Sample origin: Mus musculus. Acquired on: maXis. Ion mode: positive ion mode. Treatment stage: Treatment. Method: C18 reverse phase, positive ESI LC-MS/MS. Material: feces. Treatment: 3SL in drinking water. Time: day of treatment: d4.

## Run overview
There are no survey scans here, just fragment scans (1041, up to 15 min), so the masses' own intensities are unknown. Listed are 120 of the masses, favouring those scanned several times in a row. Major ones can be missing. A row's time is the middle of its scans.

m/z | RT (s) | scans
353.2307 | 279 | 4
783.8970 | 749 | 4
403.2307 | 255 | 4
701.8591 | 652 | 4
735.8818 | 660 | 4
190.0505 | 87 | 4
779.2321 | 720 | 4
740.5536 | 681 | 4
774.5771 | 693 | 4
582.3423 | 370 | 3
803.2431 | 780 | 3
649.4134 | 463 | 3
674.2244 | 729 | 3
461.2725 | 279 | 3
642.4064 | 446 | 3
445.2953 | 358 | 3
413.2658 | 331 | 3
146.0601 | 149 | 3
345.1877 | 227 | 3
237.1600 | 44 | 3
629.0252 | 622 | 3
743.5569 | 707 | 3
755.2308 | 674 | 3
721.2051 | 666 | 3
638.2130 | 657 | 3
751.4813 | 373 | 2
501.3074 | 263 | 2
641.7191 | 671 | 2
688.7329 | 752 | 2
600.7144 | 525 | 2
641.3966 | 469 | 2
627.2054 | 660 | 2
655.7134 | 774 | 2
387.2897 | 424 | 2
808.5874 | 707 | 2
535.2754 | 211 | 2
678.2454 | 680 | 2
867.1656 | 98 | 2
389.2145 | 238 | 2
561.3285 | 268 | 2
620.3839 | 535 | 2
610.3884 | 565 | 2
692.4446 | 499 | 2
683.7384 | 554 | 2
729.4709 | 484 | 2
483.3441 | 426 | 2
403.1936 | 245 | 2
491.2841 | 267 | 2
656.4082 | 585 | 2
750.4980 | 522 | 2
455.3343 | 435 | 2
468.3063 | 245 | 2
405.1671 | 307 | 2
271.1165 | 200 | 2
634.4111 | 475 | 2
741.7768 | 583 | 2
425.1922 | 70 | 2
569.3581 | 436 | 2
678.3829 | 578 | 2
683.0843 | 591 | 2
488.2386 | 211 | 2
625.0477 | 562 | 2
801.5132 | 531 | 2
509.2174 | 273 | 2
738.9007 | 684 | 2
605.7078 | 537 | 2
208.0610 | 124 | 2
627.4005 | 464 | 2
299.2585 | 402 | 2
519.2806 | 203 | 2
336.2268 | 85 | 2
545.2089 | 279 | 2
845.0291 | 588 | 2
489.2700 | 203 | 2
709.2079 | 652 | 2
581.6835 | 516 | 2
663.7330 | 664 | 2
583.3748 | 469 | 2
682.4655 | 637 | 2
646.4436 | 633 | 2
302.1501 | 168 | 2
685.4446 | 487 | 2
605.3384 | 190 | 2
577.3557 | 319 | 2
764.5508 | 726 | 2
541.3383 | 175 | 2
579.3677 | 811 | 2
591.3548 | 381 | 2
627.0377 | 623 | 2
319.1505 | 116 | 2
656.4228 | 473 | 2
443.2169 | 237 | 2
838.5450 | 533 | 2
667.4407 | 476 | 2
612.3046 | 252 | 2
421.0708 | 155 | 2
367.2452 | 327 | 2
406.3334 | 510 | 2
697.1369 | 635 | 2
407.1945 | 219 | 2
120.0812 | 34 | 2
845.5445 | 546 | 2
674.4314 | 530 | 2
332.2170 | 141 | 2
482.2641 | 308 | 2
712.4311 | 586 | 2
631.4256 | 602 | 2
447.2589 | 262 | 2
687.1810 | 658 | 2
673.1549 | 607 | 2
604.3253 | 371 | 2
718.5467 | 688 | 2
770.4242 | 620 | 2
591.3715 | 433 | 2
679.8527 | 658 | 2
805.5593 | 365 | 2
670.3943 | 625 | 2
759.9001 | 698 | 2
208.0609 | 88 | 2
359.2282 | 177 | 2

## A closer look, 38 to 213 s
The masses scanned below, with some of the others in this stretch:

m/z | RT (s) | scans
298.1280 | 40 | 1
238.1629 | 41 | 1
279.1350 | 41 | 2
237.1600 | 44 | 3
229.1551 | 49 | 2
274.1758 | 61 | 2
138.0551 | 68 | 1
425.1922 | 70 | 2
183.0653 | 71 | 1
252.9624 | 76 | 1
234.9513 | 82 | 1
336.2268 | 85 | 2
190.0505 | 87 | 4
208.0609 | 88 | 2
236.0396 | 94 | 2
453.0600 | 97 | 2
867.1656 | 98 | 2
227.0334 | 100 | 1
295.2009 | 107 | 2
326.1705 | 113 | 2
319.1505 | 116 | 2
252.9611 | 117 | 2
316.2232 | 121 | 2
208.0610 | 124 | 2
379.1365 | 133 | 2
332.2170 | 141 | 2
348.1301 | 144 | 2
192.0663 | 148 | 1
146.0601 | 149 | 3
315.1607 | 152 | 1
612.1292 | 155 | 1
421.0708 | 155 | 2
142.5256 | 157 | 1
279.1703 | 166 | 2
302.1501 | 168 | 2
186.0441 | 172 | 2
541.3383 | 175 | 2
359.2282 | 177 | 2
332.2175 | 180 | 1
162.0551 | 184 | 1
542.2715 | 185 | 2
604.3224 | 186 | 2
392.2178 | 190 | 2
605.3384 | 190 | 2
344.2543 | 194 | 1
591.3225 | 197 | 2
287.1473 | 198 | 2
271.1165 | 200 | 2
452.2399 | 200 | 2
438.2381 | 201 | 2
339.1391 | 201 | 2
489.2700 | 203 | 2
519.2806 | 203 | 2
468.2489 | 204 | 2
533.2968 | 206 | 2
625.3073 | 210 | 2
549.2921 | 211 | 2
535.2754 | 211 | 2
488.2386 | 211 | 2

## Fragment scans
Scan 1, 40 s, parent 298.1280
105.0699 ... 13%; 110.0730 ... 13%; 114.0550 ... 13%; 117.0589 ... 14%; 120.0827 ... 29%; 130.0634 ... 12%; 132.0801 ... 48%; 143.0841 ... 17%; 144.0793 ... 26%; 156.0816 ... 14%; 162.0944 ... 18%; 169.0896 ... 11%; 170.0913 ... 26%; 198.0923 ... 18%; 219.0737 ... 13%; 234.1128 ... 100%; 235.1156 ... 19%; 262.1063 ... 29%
Best ion formula, uncertain: C14H20NO6+. Confidence 0.76.
Assigned peaks: 105.0699 C8H9+ | 114.0550 C5H8NO2+ | 132.0801 C9H10N+ | 156.0816 C11H10N+ | 198.0923 C13H12NO+ | 234.1128 C13H16NO3+ loss of CH2O2 + H2O | 262.1063 C14H16NO4+ loss of 2 H2O

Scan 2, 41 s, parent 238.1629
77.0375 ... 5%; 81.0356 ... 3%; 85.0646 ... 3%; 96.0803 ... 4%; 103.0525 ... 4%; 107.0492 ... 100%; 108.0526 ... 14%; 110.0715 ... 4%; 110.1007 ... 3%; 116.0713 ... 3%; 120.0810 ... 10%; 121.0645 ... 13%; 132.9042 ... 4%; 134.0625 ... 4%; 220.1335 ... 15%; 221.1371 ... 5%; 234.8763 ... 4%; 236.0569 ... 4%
Tentatively N-(4-aminobutyl)-3-(4-hydroxyphenyl)propanimidic acid, NCCCCNC(=O)CCc1ccc(O)cc1 (C13H20N2O2, [M+H]+). The selected precursor is its M+1 isotope peak. Confidence 0.67.

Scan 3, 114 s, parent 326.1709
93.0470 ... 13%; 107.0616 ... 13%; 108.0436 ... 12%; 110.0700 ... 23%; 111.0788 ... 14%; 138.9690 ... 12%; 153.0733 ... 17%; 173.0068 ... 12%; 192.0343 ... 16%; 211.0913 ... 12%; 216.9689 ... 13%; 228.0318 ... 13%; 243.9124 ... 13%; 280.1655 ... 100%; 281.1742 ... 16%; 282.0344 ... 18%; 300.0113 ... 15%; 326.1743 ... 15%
Precursor loses CH2O2 to 280.1655. Formula candidates: C15H24N3O5+ 0.29. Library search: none.

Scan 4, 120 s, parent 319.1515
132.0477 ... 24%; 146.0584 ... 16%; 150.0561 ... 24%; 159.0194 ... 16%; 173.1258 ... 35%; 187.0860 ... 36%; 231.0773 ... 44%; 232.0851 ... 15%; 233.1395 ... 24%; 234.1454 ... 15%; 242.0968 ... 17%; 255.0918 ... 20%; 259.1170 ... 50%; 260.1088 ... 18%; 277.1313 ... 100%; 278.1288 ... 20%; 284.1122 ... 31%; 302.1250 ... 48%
Best ion formula, uncertain: C14H19N6O3+. A better scan would help confirm this. Confidence 0.72.
Assigned peaks: 150.0561 C8H8NO2+ | 187.0860 C11H11N2O+ | 231.0773 C12H11N2O3+ loss of C2H8N4 | 233.1395 C12H17N4O+ loss of C2H2N2O2 | 259.1170 C13H15N4O2+ loss of CH4N2O | 277.1313 C13H17N4O3+ loss of CH2N2 | 284.1122 C14H14N5O2+ loss of H2O + NH3 | 302.1250 C14H16N5O3+ loss of NH3

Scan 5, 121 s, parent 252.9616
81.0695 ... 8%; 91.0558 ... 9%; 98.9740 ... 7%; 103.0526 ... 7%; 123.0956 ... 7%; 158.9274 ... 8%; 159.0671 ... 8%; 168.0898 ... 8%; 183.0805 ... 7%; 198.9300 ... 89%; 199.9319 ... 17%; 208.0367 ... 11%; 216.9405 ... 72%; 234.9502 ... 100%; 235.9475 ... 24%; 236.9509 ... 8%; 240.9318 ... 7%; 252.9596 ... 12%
Likely inorganic or metal-containing ion. A better scan would help confirm this. Confidence 0.78.

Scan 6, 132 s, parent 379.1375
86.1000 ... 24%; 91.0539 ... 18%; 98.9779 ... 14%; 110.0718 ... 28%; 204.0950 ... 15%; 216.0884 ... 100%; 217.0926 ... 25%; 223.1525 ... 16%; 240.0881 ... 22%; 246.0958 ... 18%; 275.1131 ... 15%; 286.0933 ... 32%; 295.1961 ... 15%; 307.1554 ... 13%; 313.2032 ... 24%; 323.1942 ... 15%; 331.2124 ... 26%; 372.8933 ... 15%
Low-mass fragments fit 91.0539 C7H7+. Possible markers: 91.0539 (benzyl or tropylium). Formula: undetermined. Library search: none.

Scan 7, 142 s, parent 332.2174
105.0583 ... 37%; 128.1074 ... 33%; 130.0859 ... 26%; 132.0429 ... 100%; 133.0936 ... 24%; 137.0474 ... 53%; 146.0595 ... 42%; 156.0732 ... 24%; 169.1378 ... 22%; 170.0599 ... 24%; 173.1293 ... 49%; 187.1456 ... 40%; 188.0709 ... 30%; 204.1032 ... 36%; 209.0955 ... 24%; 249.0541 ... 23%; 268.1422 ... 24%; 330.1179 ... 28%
Likely formula C15H29N3O5 ([M+H]+, ion C15H30N3O5+). A better scan would help confirm this. Confidence 0.89.
Assigned peaks: 128.1074 C7H14NO+ | 130.0859 C6H12NO2+ | 146.0595 C9H8NO+ | 170.0599 C11H8NO+ | 173.1293 C8H17N2O2+ | 187.1456 C9H19N2O2+ | 204.1032 C12H14NO2+
Candidates for C15H29N3O5 [M+H]+, with the chance of each: 15% Thr-Val-Ile, CCC(C)C(NC(=O)C(NC(=O)C(N)C(C)O)C(C)C)C(=O)O | 14% Thr-Val-Leu, CC(C)CC(NC(=O)C(NC(=O)C(N)C(C)O)C(C)C)C(=O)O | 71% none of these

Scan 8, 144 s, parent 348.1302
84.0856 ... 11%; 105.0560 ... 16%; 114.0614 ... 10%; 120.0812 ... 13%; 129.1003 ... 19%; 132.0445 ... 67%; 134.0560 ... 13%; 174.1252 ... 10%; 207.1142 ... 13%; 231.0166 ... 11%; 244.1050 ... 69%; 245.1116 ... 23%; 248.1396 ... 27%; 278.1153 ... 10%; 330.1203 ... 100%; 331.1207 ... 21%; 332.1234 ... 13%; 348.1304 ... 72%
Precursor loses H2O to 330.1203. Low-mass fragments fit 120.0812 C8H10N+. Formula: undetermined. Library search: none.

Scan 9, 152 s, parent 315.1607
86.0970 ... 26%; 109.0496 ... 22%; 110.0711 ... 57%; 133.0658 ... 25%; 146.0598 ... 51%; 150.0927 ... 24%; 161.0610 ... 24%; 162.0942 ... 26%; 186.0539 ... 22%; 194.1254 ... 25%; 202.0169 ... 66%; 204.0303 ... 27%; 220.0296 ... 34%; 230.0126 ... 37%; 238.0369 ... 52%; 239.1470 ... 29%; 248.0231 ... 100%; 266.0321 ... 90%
Low-mass fragments fit 86.0970 C5H12N+. Possible markers: 86.0970 (leucine or isoleucine immonium). Formula: undetermined. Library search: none.

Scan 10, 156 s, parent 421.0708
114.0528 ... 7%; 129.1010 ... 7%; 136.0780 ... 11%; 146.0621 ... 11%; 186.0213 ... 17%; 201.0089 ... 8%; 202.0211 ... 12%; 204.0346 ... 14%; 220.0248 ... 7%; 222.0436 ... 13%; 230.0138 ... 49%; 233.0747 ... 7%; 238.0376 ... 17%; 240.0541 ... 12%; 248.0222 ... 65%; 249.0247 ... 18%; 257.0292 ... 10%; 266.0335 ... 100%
Formula candidates: C18H17N2O8S+ 0.17. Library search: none.

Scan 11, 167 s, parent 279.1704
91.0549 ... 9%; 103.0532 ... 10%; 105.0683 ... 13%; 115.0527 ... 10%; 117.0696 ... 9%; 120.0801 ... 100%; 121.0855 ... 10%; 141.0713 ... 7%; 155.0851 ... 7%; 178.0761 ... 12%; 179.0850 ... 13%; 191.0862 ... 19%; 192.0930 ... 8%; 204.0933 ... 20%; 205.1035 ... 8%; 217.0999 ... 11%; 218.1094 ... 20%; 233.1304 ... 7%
Likely formula C15H22N2O3 ([M+H]+, ion C15H23N2O3+). Confidence 0.88.
Assigned peaks: 91.0549 C7H7+ | 103.0532 C8H7+ | 117.0696 C9H9+ | 120.0801 C8H10N+ | 155.0851 C12H11+ | 179.0850 C14H11+ | 233.1304 C13H17N2O2+ loss of C2H6O

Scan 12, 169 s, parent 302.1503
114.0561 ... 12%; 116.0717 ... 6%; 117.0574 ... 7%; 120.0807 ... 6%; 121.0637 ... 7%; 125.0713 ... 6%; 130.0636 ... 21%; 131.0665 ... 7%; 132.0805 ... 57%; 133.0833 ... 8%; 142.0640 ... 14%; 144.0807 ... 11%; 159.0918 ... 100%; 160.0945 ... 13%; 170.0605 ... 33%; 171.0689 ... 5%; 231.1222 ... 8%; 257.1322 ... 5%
[M+H]+ of C16H19N3O3; probably trp-pro, NC(Cc1c[nH]c2ccccc12)C(=O)N1CCCC1C(=O)O or a near isomer. Confidence 0.82.
Assigned peaks: 114.0561 C5H8NO2+ | 116.0717 C5H10NO2+ | 120.0807 C8H10N+ | 125.0713 C6H9N2O+ | 132.0805 C9H10N+ | 142.0640 C10H8N+ | 144.0807 C10H10N+ | 159.0918 C10H11N2+ | 170.0605 C11H8NO+

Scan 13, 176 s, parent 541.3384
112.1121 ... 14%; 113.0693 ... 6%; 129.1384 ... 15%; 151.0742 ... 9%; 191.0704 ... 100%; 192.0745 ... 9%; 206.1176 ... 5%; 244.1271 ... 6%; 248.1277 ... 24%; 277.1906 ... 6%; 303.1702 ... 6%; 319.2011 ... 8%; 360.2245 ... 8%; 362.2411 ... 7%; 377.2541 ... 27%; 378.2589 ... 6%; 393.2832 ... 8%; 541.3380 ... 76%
Likely formula C30H44N4O5 ([M+H]+, ion C30H45N4O5+). Confidence 0.87.
Assigned peaks: 112.1121 C7H14N+ | 129.1384 C7H17N2+ | 191.0704 C11H11O3+ | 206.1176 C12H16NO2+ | 248.1277 C14H18NO3+ | 277.1906 C16H25N2O2+ | 303.1702 C17H23N2O3+ | 319.2011 C18H27N2O3+ | 362.2411 C20H32N3O3+ | 377.2541 C20H33N4O3+ | 393.2832 C21H37N4O3+ | 541.3380 C30H45N4O5+ (precursor)

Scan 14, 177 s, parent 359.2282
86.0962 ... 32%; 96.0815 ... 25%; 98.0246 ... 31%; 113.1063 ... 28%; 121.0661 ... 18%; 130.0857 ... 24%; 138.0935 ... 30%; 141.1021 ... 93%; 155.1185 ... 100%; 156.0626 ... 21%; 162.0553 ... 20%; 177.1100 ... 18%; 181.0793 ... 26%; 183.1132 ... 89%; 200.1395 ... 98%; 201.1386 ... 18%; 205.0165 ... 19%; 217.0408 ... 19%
Likely formula C16H30N4O5 ([M+H]+, ion C16H31N4O5+). A better scan would help confirm this. Confidence 0.90.
Assigned peaks: 86.0962 C5H12N+ | 96.0815 C6H10N+ | 98.0246 C4H4NO2+ | 113.1063 C6H13N2+ | 121.0661 C8H9O+ | 130.0857 C6H12NO2+ | 141.1021 C7H13N2O+ | 155.1185 C8H15N2O+ | 162.0553 C9H8NO2+ | 183.1132 C9H15N2O2+ | 200.1395 C9H18N3O2+ | 201.1386 C13H17N2+
Candidates for C16H30N4O5 [M+H]+, with the chance of each: 27% Asn-Leu-Leu, CC(C)CC(NC(=O)C(CC(C)C)NC(=O)C(N)CC(N)=O)C(=O)O | 73% none of these

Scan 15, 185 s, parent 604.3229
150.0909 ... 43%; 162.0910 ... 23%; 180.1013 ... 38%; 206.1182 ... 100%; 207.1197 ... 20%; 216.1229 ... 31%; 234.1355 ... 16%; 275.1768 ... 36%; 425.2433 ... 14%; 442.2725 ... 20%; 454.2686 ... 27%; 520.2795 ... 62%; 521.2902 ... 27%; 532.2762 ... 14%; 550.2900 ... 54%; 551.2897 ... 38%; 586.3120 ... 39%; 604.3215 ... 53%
Precursor loses H2O to 586.3120, 3 H2O to 550.2900, C6H10O5 to 442.2725. Formula candidates: C31H46N3O9+ 0.22. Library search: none.

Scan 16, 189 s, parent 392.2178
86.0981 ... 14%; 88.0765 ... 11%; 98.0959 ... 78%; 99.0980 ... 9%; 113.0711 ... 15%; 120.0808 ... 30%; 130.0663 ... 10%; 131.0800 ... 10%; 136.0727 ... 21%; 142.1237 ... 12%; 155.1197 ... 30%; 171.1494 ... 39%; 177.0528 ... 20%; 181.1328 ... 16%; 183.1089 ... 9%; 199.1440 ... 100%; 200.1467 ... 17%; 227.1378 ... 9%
Best ion formula, uncertain: C20H30N3O5+. A better scan would help confirm this. Confidence 0.78.
Assigned peaks: 88.0765 C4H10NO+ | 98.0959 C6H12N+ | 113.0711 C5H9N2O+ | 120.0808 C8H10N+ | 130.0663 C9H8N+ | 142.1237 C8H16NO+ | 171.1494 C9H19N2O+ | 181.1328 C10H17N2O+ | 199.1440 C10H19N2O2+ | 227.1378 C11H19N2O3+

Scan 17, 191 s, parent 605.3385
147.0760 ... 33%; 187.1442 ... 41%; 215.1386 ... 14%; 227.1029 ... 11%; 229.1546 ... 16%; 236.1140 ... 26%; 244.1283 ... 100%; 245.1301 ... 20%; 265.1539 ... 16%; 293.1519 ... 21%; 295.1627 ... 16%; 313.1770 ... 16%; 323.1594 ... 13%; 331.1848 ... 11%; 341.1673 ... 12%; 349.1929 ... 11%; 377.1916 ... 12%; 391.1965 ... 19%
Likely formula C27H48N4O11 ([M+H]+, ion C27H49N4O11+). A better scan would help confirm this. Confidence 0.84.
Assigned peaks: 147.0760 C5H11N2O3+ | 187.1442 C9H19N2O2+ | 215.1386 C10H19N2O3+ | 227.1029 C10H15N2O4+ | 229.1546 C11H21N2O3+ | 236.1140 C9H18NO6+ | 244.1283 C10H18N3O4+ | 265.1539 C14H21N2O3+ | 313.1770 C15H25N2O5+ | 323.1594 C16H23N2O5+ | 341.1673 C11H25N4O8+ | 377.1916 C16H29N2O8+ | 391.1965 C18H31O9+

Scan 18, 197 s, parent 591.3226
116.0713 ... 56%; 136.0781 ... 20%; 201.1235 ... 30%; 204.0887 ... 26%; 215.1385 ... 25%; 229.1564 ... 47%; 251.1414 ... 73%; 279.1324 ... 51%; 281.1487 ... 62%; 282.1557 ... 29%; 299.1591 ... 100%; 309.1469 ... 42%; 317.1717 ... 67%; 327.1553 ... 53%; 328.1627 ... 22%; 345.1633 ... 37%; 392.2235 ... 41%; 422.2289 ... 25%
Likely formula C26H46N4O11 ([M+H]+, ion C26H47N4O11+). Confidence 0.71.
Assigned peaks: 116.0713 C5H10NO2+ | 201.1235 C9H17N2O3+ | 215.1385 C10H19N2O3+ | 229.1564 C11H21N2O3+ | 279.1324 C14H19N2O4+ | 281.1487 C14H21N2O4+ | 282.1557 C11H24NO7+ | 299.1591 C14H23N2O5+ | 317.1717 C14H25N2O6+ | 327.1553 C15H23N2O6+

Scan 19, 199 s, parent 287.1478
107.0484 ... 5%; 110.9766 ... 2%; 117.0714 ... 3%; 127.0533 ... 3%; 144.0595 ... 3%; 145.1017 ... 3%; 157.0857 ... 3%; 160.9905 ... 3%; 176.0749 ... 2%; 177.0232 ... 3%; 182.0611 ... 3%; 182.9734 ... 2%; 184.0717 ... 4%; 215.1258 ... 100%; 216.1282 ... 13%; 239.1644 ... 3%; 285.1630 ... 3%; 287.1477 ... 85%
Likely formula C12H24O6 ([M+Na]+, ion C12H24NaO6+). A better scan would help confirm this. Confidence 0.90.
Assigned peaks: 107.0484 C7H7O+ | 215.1258 C9H20NaO4+ loss of C3H4O2 | 287.1477 C12H24NaO6+ (precursor)
Candidates for C12H24O6 [M+Na]+, with the chance of each: 21% 3-[2-[2-(2-propoxyethoxy)ethoxy]ethoxy]propanoic acid, CCCOCCOCCOCCOCCC(=O)O | 4% CC(O)COC(C)COC(C)COC(C)C(=O)O (in silico) | 75% none of these

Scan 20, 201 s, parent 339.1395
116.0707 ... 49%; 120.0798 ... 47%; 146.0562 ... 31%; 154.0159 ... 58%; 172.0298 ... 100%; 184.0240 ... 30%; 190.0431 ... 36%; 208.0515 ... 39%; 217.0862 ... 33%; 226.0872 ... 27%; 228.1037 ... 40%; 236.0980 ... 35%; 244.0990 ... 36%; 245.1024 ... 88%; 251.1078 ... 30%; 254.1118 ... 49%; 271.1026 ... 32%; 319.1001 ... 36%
Low-mass fragments fit 116.0707 C5H10NO2+. Formula: undetermined. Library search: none.

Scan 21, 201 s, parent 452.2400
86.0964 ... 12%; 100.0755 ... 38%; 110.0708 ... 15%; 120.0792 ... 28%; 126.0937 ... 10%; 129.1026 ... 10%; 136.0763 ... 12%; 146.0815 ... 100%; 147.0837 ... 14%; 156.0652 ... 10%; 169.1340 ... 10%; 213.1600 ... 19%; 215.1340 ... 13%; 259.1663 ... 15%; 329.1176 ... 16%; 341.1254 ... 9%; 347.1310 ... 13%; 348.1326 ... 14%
Best ion formula, uncertain: C22H34N3O7+. A better scan would help confirm this. Confidence 0.82.
Assigned peaks: 86.0964 C5H12N+ | 100.0755 C5H10NO+ | 110.0708 C5H8N3+ | 129.1026 C6H13N2O+ | 136.0763 C8H10NO+ | 146.0815 C6H12NO3+ | 156.0652 C7H10NO3+ | 169.1340 C9H17N2O+ | 213.1600 C11H21N2O2+ | 259.1663 C12H23N2O4+

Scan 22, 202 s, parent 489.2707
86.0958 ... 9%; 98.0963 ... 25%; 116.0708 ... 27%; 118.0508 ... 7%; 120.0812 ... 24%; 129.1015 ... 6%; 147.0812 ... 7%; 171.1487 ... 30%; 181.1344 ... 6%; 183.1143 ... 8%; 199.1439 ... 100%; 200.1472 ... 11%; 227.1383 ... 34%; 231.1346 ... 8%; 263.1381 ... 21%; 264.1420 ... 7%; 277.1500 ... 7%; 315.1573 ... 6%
Best ion formula, uncertain: C25H37N4O6+. Confidence 0.54.
Assigned peaks: 86.0958 C5H12N+ | 98.0963 C6H12N+ | 116.0708 C5H10NO2+ | 118.0508 C4H8NO3+ | 120.0812 C8H10N+ | 129.1015 C6H13N2O+ | 147.0812 C10H11O+ | 171.1487 C9H19N2O+ | 181.1344 C10H17N2O+ | 183.1143 C9H15N2O2+ | 199.1439 C10H19N2O2+ | 227.1383 C11H19N2O3+ | 231.1346 C10H19N2O4+ | 263.1381 C14H19N2O3+ | 277.1500 C10H21N4O5+

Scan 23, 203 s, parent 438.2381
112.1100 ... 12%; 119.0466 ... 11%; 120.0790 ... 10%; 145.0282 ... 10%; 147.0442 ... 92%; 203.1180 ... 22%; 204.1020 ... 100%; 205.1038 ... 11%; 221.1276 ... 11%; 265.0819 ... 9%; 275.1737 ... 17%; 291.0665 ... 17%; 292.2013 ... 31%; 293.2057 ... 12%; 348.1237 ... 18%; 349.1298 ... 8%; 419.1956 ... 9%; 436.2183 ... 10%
[M+H]+ of C25H31N3O4, probably Dicoumaroyl Spermidine, O=C(C=Cc1ccc(O)cc1)NCCCCNCCCNC(=O)C=Cc1ccc(O)cc1. Confidence 0.73.
Assigned peaks: 145.0282 C9H5O2+ | 147.0442 C9H7O2+ coumaroyl acylium | 203.1180 C12H15N2O+ | 204.1020 C12H14NO2+ | 221.1276 C12H17N2O2+ | 275.1737 C16H23N2O2+ | 292.2013 C16H26N3O2+
Candidates for C25H31N3O4 [M+H]+, with the chance of each: 73% Dicoumaroyl Spermidine, O=C(C=Cc1ccc(O)cc1)NCCCCNCCCNC(=O)C=Cc1ccc(O)cc1 | 7% O=C1CC(c2ccc(O)cc2)NCCCN(C(=O)C=Cc2ccc(O)cc2)CCCCN1 | 20% none of these

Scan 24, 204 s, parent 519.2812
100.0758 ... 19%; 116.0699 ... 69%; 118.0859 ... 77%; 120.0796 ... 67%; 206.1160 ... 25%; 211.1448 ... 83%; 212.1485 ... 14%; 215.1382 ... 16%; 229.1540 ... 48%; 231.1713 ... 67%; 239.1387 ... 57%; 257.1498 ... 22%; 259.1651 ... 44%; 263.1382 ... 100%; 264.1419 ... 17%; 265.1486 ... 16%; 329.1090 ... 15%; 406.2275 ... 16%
Likely formula C26H38N4O7 ([M+H]+, ion C26H39N4O7+). A better scan would help confirm this. Confidence 0.85.
Assigned peaks: 100.0758 C5H10NO+ | 116.0699 C5H10NO2+ | 118.0859 C5H12NO2+ | 120.0796 C8H10N+ | 211.1448 C11H19N2O2+ | 215.1382 C10H19N2O3+ | 229.1540 C11H21N2O3+ | 231.1713 C11H23N2O3+ | 239.1387 C12H19N2O3+ | 257.1498 C12H21N2O4+ | 259.1651 C12H23N2O4+ | 263.1382 C14H19N2O3+ | 265.1486 C9H21N4O5+ | 329.1090 C12H17N4O7+

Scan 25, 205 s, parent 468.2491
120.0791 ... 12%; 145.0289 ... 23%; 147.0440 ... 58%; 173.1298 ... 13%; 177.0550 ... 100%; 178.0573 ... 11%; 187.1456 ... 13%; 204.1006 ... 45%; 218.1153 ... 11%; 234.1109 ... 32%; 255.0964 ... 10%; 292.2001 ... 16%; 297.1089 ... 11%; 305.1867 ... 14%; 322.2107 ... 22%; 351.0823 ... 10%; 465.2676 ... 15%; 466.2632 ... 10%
Tentatively COc1cc(C=CC(=O)NCCCCNCCCNC(=O)C=Cc2ccc(O)cc2)ccc1O or a related isomer (C26H33N3O5, [M+H]+). Confidence 0.52.
Assigned peaks: 145.0289 C9H5O2+ | 147.0440 C9H7O2+ | 173.1298 C8H17N2O2+ | 177.0550 C10H9O3+ | 187.1456 C9H19N2O2+ | 204.1006 C12H14NO2+ | 234.1109 C13H16NO3+ | 255.0964 C11H15N2O5+ | 292.2001 C16H26N3O2+ | 305.1867 C17H25N2O3+ | 322.2107 C17H28N3O3+
Candidates for C26H33N3O5 [M+H]+, with the chance of each: 6% COc1cc(C=CC(=O)NCCCCNCCCNC(=O)C=Cc2ccc(O)cc2)ccc1O | 5% COc1cc(C=CC(=O)NCCCNCCCCNC(=O)C=Cc2ccc(O)cc2)ccc1O | 4% COc1cc(C=CC(=O)N(CCCCN)CCCNC(=O)C=Cc2ccc(O)cc2)ccc1O | 4% COc1cc(C=CC(=O)N(CCCN)CCCCNC(=O)C=Cc2ccc(O)cc2)ccc1O | 3% COc1cc(C=CC(=O)NCCCN(CCCCN)C(=O)C=Cc2ccc(O)cc2)ccc1O | 78% none of these

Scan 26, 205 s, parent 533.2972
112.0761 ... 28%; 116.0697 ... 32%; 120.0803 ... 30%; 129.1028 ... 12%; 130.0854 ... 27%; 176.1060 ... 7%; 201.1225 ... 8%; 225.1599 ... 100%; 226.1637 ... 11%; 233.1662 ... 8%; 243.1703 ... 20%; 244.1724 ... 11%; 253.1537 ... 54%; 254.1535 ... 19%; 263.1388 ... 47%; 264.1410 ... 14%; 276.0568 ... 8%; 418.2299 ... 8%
Likely formula C27H40N4O7 ([M+H]+, ion C27H41N4O7+). Confidence 0.90.
Assigned peaks: 112.0761 C6H10NO+ | 116.0697 C5H10NO2+ | 120.0803 C8H10N+ | 129.1028 C6H13N2O+ | 130.0854 C6H12NO2+ | 176.1060 C11H14NO+ | 201.1225 C9H17N2O3+ | 225.1599 C12H21N2O2+ | 233.1662 C14H21N2O+ | 243.1703 C12H23N2O3+ | 253.1537 C13H21N2O3+ | 254.1535 C17H20NO+ | 263.1388 C14H19N2O3+

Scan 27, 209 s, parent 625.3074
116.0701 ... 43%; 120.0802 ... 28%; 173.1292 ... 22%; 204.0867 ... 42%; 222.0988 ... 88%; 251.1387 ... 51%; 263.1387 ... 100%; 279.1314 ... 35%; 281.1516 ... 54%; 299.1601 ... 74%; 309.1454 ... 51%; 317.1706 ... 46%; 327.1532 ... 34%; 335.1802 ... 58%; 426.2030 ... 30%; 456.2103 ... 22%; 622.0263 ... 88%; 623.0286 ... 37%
Likely formula C29H44N4O11 ([M+H]+, ion C29H45N4O11+). A better scan would help confirm this. Confidence 0.74.
Assigned peaks: 116.0701 C5H10NO2+ | 120.0802 C8H10N+ | 173.1292 C8H17N2O2+ | 204.0867 C8H14NO5+ | 222.0988 C8H16NO6+ | 251.1387 C13H19N2O3+ | 263.1387 C14H19N2O3+ | 299.1601 C14H23N2O5+ | 309.1454 C15H21N2O5+ | 317.1706 C14H25N2O6+
Candidates for C29H44N4O11 [M+H]+, with the chance of each: 6% CC(C)CC(NC(=O)C(CO)NCC(=O)C(O)C(O)C(O)CO)C(=O)NC(Cc1ccccc1)C(=O)N1CCCC1C(=O)O (in silico) | 5% CCC(C)C(NC(=O)C(CO)NCC(=O)C(O)C(O)C(O)CO)C(=O)NC(Cc1ccccc1)C(=O)N1CCCC1C(=O)O (in silico) | 89% none of these

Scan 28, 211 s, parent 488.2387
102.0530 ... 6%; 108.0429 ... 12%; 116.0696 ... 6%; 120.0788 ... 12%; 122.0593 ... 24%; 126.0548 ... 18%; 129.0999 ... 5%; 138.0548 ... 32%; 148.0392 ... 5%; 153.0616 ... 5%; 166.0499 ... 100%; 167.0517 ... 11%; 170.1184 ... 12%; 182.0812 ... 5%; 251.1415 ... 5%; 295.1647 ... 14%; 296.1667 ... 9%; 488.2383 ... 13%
Low-mass fragments fit 170.1184 C9H16NO2+, 116.0696 C5H10NO2+. Formula: undetermined. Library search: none.

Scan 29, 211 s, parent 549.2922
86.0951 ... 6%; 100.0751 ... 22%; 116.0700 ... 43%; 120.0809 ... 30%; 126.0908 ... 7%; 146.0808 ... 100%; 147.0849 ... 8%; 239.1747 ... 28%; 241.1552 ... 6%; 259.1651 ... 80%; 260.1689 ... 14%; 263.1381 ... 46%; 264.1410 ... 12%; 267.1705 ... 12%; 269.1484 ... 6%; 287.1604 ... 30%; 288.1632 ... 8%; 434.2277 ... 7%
Best ion formula, uncertain: C27H41N4O8+. Confidence 0.63.
Assigned peaks: 86.0951 C5H12N+ | 100.0751 C5H10NO+ | 116.0700 C5H10NO2+ | 120.0809 C8H10N+ | 126.0908 C7H12NO+ | 146.0808 C6H12NO3+ | 239.1747 C13H23N2O2+ | 241.1552 C12H21N2O3+ | 259.1651 C12H23N2O4+ | 263.1381 C14H19N2O3+ | 267.1705 C14H23N2O3+ | 269.1484 C13H21N2O4+ | 287.1604 C13H23N2O5+ | 434.2277 C22H32N3O6+

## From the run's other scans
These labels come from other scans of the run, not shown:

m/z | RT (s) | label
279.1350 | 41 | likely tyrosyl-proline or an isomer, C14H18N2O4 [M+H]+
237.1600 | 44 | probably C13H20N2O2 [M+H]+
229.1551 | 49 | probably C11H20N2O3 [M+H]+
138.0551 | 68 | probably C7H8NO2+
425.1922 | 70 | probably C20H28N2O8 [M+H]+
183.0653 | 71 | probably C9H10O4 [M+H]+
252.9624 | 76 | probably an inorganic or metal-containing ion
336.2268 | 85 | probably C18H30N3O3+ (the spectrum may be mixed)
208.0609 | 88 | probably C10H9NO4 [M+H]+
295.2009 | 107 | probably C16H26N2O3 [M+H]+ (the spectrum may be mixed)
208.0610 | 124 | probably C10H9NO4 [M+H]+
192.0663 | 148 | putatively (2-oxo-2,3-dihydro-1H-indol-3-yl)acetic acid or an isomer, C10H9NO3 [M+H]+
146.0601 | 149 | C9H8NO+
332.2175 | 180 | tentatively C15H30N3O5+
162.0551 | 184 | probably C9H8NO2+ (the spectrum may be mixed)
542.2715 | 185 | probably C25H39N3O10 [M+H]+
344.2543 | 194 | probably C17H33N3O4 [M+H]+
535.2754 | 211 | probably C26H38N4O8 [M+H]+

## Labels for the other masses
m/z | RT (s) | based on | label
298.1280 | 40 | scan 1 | tentatively C14H20NO6+
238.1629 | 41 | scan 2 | perhaps an isotope peak of C13H21N2O2+
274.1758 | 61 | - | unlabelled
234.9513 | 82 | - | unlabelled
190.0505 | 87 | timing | probably [M+H-H2O]+ of the molecule that gives 208.0609 (C10H9NO4)
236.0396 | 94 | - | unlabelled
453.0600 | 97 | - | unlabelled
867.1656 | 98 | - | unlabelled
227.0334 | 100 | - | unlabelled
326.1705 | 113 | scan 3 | unlabelled
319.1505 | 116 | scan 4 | tentatively C14H19N6O3+
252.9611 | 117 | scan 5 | probably an inorganic or metal-containing ion
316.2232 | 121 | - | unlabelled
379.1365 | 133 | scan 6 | unlabelled
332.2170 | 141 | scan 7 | probably C15H29N3O5 [M+H]+
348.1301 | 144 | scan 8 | unlabelled
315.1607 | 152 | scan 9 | unlabelled
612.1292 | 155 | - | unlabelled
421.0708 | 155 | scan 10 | unlabelled
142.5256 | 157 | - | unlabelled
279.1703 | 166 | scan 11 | probably C15H22N2O3 [M+H]+
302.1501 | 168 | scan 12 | likely trp-pro or an isomer, C16H19N3O3 [M+H]+
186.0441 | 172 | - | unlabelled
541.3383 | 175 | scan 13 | probably C30H44N4O5 [M+H]+
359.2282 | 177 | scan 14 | probably C16H30N4O5 [M+H]+
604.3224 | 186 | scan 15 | unlabelled
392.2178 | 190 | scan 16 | tentatively C20H30N3O5+
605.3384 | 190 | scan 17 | probably C27H48N4O11 [M+H]+
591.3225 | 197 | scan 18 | probably C26H46N4O11 [M+H]+
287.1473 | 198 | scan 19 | probably C12H24O6 [M+Na]+
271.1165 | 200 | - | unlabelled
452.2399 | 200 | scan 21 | tentatively C22H34N3O7+
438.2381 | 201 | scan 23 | likely Dicoumaroyl Spermidine, C25H31N3O4 [M+H]+
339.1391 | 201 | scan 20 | unlabelled
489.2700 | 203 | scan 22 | tentatively C25H37N4O6+
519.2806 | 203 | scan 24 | probably C26H38N4O7 [M+H]+
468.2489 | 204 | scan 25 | tentatively COc1cc(C=CC(=O)NCCCCNCCCNC(=O)C=Cc2ccc(O)cc2)ccc1O or an isomer, C26H33N3O5 [M+H]+
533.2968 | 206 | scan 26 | probably C27H40N4O7 [M+H]+
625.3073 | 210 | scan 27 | probably C29H44N4O11 [M+H]+
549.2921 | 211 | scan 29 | tentatively C27H41N4O8+
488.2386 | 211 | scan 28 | unlabelled

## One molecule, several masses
- At 88 s, 2 masses probably come from one molecule, C10H9NO4: 208.0609 [M+H]+ and 190.0505 [M+H-H2O]+.